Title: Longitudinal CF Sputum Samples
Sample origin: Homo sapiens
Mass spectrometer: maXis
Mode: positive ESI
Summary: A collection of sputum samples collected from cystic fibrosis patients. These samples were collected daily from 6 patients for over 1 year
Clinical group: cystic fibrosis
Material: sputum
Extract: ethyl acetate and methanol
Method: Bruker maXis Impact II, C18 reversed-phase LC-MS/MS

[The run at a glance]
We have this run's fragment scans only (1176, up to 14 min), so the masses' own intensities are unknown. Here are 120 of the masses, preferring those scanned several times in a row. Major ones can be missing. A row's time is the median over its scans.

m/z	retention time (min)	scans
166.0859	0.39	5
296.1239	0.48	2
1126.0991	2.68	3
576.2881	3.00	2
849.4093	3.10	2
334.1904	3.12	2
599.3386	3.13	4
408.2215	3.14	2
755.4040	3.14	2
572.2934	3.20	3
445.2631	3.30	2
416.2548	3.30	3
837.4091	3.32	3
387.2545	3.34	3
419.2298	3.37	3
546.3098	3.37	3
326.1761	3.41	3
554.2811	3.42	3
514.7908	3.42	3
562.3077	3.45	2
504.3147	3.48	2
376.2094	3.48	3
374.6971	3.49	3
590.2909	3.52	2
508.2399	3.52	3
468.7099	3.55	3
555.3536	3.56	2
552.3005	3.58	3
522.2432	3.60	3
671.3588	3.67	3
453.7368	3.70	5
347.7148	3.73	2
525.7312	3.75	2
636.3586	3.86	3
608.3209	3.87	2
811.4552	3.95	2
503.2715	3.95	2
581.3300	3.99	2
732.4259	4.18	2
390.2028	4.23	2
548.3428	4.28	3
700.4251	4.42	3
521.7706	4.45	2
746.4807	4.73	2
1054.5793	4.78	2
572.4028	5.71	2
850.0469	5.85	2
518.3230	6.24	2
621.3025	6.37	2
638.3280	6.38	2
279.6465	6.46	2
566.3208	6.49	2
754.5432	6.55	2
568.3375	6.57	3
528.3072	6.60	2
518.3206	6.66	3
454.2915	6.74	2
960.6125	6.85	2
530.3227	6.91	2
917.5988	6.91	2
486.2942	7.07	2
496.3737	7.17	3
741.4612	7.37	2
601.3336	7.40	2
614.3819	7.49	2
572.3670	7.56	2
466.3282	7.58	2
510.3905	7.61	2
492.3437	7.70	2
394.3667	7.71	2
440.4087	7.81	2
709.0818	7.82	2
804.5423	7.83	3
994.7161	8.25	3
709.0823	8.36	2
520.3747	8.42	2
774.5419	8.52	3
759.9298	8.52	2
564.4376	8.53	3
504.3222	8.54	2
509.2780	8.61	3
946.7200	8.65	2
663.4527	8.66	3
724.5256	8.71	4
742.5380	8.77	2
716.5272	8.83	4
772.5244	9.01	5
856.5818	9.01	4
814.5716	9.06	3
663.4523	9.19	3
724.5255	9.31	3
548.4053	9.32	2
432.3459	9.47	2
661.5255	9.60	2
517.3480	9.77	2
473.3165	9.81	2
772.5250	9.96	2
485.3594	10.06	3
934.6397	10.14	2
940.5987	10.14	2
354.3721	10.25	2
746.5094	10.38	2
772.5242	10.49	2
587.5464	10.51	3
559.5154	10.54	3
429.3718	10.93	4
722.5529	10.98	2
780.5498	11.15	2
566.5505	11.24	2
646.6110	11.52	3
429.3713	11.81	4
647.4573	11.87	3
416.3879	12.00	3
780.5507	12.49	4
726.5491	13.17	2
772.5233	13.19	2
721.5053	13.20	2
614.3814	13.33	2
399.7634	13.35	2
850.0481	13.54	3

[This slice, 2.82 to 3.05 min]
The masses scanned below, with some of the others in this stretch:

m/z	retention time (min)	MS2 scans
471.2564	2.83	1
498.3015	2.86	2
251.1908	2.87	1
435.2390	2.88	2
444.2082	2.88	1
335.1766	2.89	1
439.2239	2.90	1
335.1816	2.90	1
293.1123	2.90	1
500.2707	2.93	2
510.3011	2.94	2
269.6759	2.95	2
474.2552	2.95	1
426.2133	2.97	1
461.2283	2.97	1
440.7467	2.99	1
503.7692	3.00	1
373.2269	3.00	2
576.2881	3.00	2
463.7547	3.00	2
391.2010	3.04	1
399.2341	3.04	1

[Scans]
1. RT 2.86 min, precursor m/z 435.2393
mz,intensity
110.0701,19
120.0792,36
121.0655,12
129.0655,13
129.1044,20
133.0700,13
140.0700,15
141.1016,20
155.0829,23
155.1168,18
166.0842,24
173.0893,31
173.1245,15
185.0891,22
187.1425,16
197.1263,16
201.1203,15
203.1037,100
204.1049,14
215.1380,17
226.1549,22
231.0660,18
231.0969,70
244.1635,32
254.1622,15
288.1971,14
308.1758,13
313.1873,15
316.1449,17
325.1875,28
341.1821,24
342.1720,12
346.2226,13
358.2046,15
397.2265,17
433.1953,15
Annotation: Small ions: 141.1016 C7H13N2O+, 140.0700 C7H10NO2+, 129.0655 C5H9N2O2+.

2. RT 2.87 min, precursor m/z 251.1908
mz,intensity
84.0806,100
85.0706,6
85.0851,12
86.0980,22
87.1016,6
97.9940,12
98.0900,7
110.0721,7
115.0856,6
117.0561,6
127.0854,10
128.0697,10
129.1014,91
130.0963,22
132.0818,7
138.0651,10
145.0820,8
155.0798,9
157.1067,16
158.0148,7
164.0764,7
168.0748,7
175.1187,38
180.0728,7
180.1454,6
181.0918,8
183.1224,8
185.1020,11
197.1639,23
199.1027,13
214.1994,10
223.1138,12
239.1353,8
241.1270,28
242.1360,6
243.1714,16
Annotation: Unknown.

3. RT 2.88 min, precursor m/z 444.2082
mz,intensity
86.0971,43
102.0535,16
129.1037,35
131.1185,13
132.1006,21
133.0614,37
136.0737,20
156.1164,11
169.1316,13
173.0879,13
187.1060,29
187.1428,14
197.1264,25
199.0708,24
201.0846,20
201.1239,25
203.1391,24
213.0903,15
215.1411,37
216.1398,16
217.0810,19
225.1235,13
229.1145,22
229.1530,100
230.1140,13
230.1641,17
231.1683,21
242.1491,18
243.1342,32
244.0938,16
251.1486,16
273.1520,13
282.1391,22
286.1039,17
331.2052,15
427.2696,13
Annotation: Tentative composition C18H30N5O8+. This spectrum alone may not be enough to confirm it. Estimated probability 0.68.
Peaks:
286.1039 C13H18O7+•
282.1391 C8H20N5O6+
243.1342 C11H19N2O4+
242.1491 C11H20N3O3+
230.1641 C14H20N3+
229.1145 C5H17N4O6+
225.1235 C11H17N2O3+
217.0810 C8H13N2O5+
215.1411 C13H17N3+•
213.0903 C14H13O2+
203.1391 C9H19N2O3+
201.0846 C6H11N5O3+•
199.0708 C8H11N2O4+
197.1264 C8H15N5O+•
187.1428 C9H19N2O2+
136.0737 C6H8N4+•
133.0614 C4H9N2O3+
131.1185 C6H15N2O+
86.0971 C5H12N+
Ranked candidates for C18H29N5O8 [M+H]+:
CC(C)C(NC(=O)C1CCCN1C(=O)C(N)CC(N)=O)C(=O)NC(CC(=O)O)C(=O)O (in silico) 0.11
other 0.89

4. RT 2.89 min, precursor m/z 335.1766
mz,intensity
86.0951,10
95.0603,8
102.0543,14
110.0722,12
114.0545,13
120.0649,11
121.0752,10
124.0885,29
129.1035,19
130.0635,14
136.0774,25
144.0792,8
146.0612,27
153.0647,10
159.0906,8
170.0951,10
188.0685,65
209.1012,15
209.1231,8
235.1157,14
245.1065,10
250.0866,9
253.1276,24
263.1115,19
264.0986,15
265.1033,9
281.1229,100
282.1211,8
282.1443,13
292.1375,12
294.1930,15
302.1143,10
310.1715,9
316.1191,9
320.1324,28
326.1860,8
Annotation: Small ions: 121.0752 C7H9N2+, 120.0649 C4H10NO3+, 114.0545 C5H8NO2+, 102.0543 C4H8NO2+, 95.0603 C5H7N2+.

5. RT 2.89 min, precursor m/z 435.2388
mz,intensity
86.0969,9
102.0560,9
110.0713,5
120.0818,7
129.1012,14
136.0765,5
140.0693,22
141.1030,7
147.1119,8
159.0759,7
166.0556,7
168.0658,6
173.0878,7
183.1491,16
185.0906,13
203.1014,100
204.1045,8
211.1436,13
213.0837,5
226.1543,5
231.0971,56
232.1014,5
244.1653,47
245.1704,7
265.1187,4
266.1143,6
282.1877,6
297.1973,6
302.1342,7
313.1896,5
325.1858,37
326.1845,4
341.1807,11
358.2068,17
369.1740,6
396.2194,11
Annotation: Reads as magnesium adduct ion (MgC15H38N3O8Na+). Estimated probability 0.59.

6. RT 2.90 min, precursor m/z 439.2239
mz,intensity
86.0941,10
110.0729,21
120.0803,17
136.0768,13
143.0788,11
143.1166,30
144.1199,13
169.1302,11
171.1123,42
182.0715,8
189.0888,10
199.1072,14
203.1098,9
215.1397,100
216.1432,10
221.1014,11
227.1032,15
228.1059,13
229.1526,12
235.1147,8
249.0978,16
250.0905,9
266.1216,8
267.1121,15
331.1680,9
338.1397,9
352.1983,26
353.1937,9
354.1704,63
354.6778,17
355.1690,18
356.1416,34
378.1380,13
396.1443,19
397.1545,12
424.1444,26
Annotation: Small ions: 171.1123 C8H15N2O2+, 120.0803 C8H10N+.

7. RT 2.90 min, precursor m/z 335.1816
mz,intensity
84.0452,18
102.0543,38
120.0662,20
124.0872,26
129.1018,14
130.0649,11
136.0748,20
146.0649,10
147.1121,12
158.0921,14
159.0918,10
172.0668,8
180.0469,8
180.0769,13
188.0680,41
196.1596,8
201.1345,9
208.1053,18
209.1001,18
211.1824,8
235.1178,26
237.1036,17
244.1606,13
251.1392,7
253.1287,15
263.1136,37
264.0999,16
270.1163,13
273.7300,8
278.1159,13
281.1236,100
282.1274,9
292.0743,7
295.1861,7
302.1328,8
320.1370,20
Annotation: Small ions: 158.0921 C6H12N3O2+, 147.1121 C6H15N2O2+, 130.0649 C9H8N+, 129.1018 C6H13N2O+, 102.0543 C4H8NO2+.

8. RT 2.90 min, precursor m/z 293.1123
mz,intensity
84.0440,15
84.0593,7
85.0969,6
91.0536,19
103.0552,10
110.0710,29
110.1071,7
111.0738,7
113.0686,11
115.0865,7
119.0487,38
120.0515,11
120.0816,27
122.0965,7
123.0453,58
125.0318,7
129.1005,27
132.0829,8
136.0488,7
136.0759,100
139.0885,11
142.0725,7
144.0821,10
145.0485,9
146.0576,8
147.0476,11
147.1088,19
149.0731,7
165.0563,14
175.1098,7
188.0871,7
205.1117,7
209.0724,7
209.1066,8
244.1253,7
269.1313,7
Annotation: Ion C14H17N2O5+, likely [M+H]+ of C14H16N2O5; structure open.

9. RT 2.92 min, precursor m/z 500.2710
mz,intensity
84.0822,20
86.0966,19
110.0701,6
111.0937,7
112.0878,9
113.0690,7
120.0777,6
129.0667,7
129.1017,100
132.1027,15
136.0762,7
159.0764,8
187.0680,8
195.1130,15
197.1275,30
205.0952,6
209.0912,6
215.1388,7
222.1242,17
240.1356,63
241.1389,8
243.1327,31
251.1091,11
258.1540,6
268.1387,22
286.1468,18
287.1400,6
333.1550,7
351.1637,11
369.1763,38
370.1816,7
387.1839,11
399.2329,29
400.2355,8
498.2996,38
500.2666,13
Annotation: Tentative composition C22H38N5O8+. Estimated probability 0.54.
Peaks:
500.2666 C22H38N5O8+ (precursor)
369.1763 C16H25N4O6+
243.1327 C11H19N2O4+
222.1242 C13H18O3+•
215.1388 C10H19N2O3+
209.0912 C10H13N2O3+
197.1275 C10H17N2O2+
195.1130 C10H15N2O2+
159.0764 C6H11N2O3+
136.0762 C8H10NO+
129.1017 C6H13N2O+
110.0701 C5H8N3+
86.0966 C5H12N+

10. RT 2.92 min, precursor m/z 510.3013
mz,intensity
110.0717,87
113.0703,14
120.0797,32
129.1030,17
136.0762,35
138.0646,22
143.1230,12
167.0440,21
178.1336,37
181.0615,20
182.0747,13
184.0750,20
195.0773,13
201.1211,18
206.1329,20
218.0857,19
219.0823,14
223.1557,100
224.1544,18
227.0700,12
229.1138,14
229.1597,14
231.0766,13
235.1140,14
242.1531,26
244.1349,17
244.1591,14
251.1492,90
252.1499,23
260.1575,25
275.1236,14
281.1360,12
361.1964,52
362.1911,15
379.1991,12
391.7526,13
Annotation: Tentative composition C23H40N7O6+. A better scan would help confirm this. Estimated probability 0.67.
Peaks:
362.1911 C16H24N7O3+
361.1964 C17H25N6O3+
281.1360 C13H19N3O4+•
251.1492 C12H19N4O2+
242.1531 C16H20NO+
235.1140 C6H15N6O4+
231.0766 C12H11N2O3+
229.1138 C5H17N4O6+
227.0700 C14H11O3+
224.1544 C17H20+•
223.1557 C13H21NO2+•
184.0750 C12H10NO+
178.1336 C10H16N3+
167.0440 C7H7N2O3+
136.0762 C8H10NO+
120.0797 C8H10N+
113.0703 C5H9N2O+
110.0717 C5H8N3+

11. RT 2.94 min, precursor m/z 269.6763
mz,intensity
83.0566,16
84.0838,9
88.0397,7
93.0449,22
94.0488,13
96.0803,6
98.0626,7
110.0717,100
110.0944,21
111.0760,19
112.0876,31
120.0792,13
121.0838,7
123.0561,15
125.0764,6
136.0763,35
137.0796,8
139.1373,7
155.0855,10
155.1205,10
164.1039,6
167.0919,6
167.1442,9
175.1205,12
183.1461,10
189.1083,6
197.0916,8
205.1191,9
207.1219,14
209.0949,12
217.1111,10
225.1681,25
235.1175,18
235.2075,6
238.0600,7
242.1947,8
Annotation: No confident match or formula.

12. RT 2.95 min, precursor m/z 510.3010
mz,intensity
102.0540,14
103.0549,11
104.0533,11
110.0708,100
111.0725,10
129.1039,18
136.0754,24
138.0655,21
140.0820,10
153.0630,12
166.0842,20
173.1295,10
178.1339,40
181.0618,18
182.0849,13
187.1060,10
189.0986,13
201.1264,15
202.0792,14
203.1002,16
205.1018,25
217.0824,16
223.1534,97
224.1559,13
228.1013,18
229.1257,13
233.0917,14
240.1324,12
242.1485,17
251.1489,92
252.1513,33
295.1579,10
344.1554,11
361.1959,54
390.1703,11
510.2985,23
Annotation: Small ions: 138.0655 C6H8N3O+, 136.0754 C8H10NO+, 110.0708 C5H8N3+.

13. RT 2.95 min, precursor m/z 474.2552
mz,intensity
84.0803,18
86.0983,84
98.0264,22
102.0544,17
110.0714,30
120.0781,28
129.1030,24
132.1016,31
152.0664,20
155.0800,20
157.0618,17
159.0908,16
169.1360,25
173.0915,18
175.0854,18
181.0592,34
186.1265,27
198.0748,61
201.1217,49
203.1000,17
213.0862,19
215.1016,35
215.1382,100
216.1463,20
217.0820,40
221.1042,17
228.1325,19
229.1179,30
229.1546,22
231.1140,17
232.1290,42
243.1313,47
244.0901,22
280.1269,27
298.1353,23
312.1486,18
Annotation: Ion C20H36N5O8+, likely [M+H]+ of C20H35N5O8; structure open. Estimated probability 0.74.
Peaks:
298.1353 C8H20N5O7+
243.1313 C9H17N5O3+•
232.1290 C9H18N3O4+
229.1546 C11H21N2O3+
229.1179 C10H17N2O4+
221.1042 C12H15NO3+•
217.0820 C8H13N2O5+
215.1382 C10H19N2O3+
215.1016 C9H15N2O4+
213.0862 C9H13N2O4+
198.0748 C9H12NO4+
186.1265 C13H16N+
181.0592 C6H7N5O2+•
175.0854 C10H11N2O+
173.0915 C7H13N2O3+
159.0908 C10H11N2+
155.0800 C5H9N5O+•
152.0664 C3H10N3O4+
132.1016 C6H14NO2+
110.0714 C5H8N3+
102.0544 C4H8NO2+
84.0803 C5H10N+

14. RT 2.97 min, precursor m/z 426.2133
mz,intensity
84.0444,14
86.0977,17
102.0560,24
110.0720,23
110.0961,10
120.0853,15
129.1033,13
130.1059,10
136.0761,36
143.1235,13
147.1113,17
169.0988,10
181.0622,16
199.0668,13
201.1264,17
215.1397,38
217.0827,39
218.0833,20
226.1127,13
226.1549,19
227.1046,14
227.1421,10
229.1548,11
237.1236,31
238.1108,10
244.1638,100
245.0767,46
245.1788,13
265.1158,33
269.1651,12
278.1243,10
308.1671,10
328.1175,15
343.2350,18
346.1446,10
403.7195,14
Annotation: Small ions: 110.0961 C7H12N+, 84.0444 C4H6NO+.

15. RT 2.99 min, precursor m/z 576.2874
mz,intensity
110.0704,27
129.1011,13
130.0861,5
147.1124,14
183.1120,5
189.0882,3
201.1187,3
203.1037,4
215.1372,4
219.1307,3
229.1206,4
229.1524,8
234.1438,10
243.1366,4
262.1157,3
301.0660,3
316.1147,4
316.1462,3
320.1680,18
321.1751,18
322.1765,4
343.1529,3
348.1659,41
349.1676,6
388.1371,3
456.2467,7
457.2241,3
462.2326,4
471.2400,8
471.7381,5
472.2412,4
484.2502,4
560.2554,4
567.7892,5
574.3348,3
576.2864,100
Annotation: Small ions: 147.1124 C6H15N2O2+, 130.0861 C6H12NO2+, 110.0704 C5H8N3+.

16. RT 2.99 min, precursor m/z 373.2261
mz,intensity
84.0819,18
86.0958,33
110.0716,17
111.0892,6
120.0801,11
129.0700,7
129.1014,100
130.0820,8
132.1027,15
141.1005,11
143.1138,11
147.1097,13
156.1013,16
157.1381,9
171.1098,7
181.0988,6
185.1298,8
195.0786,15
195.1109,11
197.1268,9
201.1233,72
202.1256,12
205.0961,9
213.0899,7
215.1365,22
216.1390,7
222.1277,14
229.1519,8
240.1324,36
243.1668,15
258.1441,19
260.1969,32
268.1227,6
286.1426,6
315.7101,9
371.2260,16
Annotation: Small ions: 156.1013 C8H14NO2+, 129.0700 C10H9+, 120.0801 C8H10N+, 86.0958 C5H12N+.

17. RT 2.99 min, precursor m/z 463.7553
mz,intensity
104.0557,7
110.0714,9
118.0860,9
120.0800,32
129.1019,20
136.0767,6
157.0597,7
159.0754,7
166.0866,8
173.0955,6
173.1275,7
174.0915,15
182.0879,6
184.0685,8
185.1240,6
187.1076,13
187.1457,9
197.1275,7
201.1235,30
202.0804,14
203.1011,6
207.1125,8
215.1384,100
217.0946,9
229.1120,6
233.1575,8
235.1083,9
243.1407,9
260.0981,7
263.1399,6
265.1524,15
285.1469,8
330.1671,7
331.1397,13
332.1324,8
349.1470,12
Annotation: Small ions: 159.0754 C6H11N2O3+, 157.0597 C6H9N2O3+, 129.1019 C6H13N2O+, 120.0800 C8H10N+, 118.0860 C5H12NO2+.

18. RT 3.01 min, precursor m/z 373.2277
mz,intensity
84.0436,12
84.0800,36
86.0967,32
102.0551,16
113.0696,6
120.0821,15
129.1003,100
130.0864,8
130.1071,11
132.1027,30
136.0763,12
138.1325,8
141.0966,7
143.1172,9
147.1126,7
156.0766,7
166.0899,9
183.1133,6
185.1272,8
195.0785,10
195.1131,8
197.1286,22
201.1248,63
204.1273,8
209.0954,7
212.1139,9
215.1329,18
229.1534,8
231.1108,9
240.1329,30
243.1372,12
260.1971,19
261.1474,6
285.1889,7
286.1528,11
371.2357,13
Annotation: Small ions: 156.0766 C6H10N3O2+, 147.1126 C6H15N2O2+, 143.1172 C7H15N2O+, 130.0864 C6H12NO2+, 102.0551 C4H8NO2+, 86.0967 C5H12N+, 84.0800 C5H10N+, 84.0436 C4H6NO+.

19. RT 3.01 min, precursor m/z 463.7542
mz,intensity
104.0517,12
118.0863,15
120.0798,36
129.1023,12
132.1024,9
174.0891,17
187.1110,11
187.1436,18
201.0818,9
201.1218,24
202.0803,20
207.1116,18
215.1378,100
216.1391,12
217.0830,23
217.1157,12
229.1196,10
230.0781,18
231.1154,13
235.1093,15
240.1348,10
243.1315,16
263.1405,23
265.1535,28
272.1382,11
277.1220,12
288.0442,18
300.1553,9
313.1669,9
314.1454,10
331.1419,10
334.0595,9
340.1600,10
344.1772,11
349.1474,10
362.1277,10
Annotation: Small ions: 129.1023 C6H13N2O+, 118.0863 C5H12NO2+.

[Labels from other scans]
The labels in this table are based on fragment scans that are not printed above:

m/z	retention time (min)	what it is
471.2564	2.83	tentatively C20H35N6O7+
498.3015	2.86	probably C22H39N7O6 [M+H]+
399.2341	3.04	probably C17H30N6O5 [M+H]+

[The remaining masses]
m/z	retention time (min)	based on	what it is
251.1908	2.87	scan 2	not assigned
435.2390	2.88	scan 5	probably a magnesium adduct ion
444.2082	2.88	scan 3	tentatively C18H30N5O8+
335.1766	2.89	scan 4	not assigned
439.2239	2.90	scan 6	not assigned
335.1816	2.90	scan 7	not assigned
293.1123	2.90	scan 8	probably C14H16N2O5 [M+H]+
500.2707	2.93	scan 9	tentatively C22H38N5O8+
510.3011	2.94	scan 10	tentatively C23H40N7O6+
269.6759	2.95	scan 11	not assigned
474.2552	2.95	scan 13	probably C20H35N5O8 [M+H]+
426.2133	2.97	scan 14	not assigned
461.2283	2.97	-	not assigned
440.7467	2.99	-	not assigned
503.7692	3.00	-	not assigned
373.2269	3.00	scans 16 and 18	not assigned
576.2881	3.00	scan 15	not assigned
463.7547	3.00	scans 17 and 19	not assigned
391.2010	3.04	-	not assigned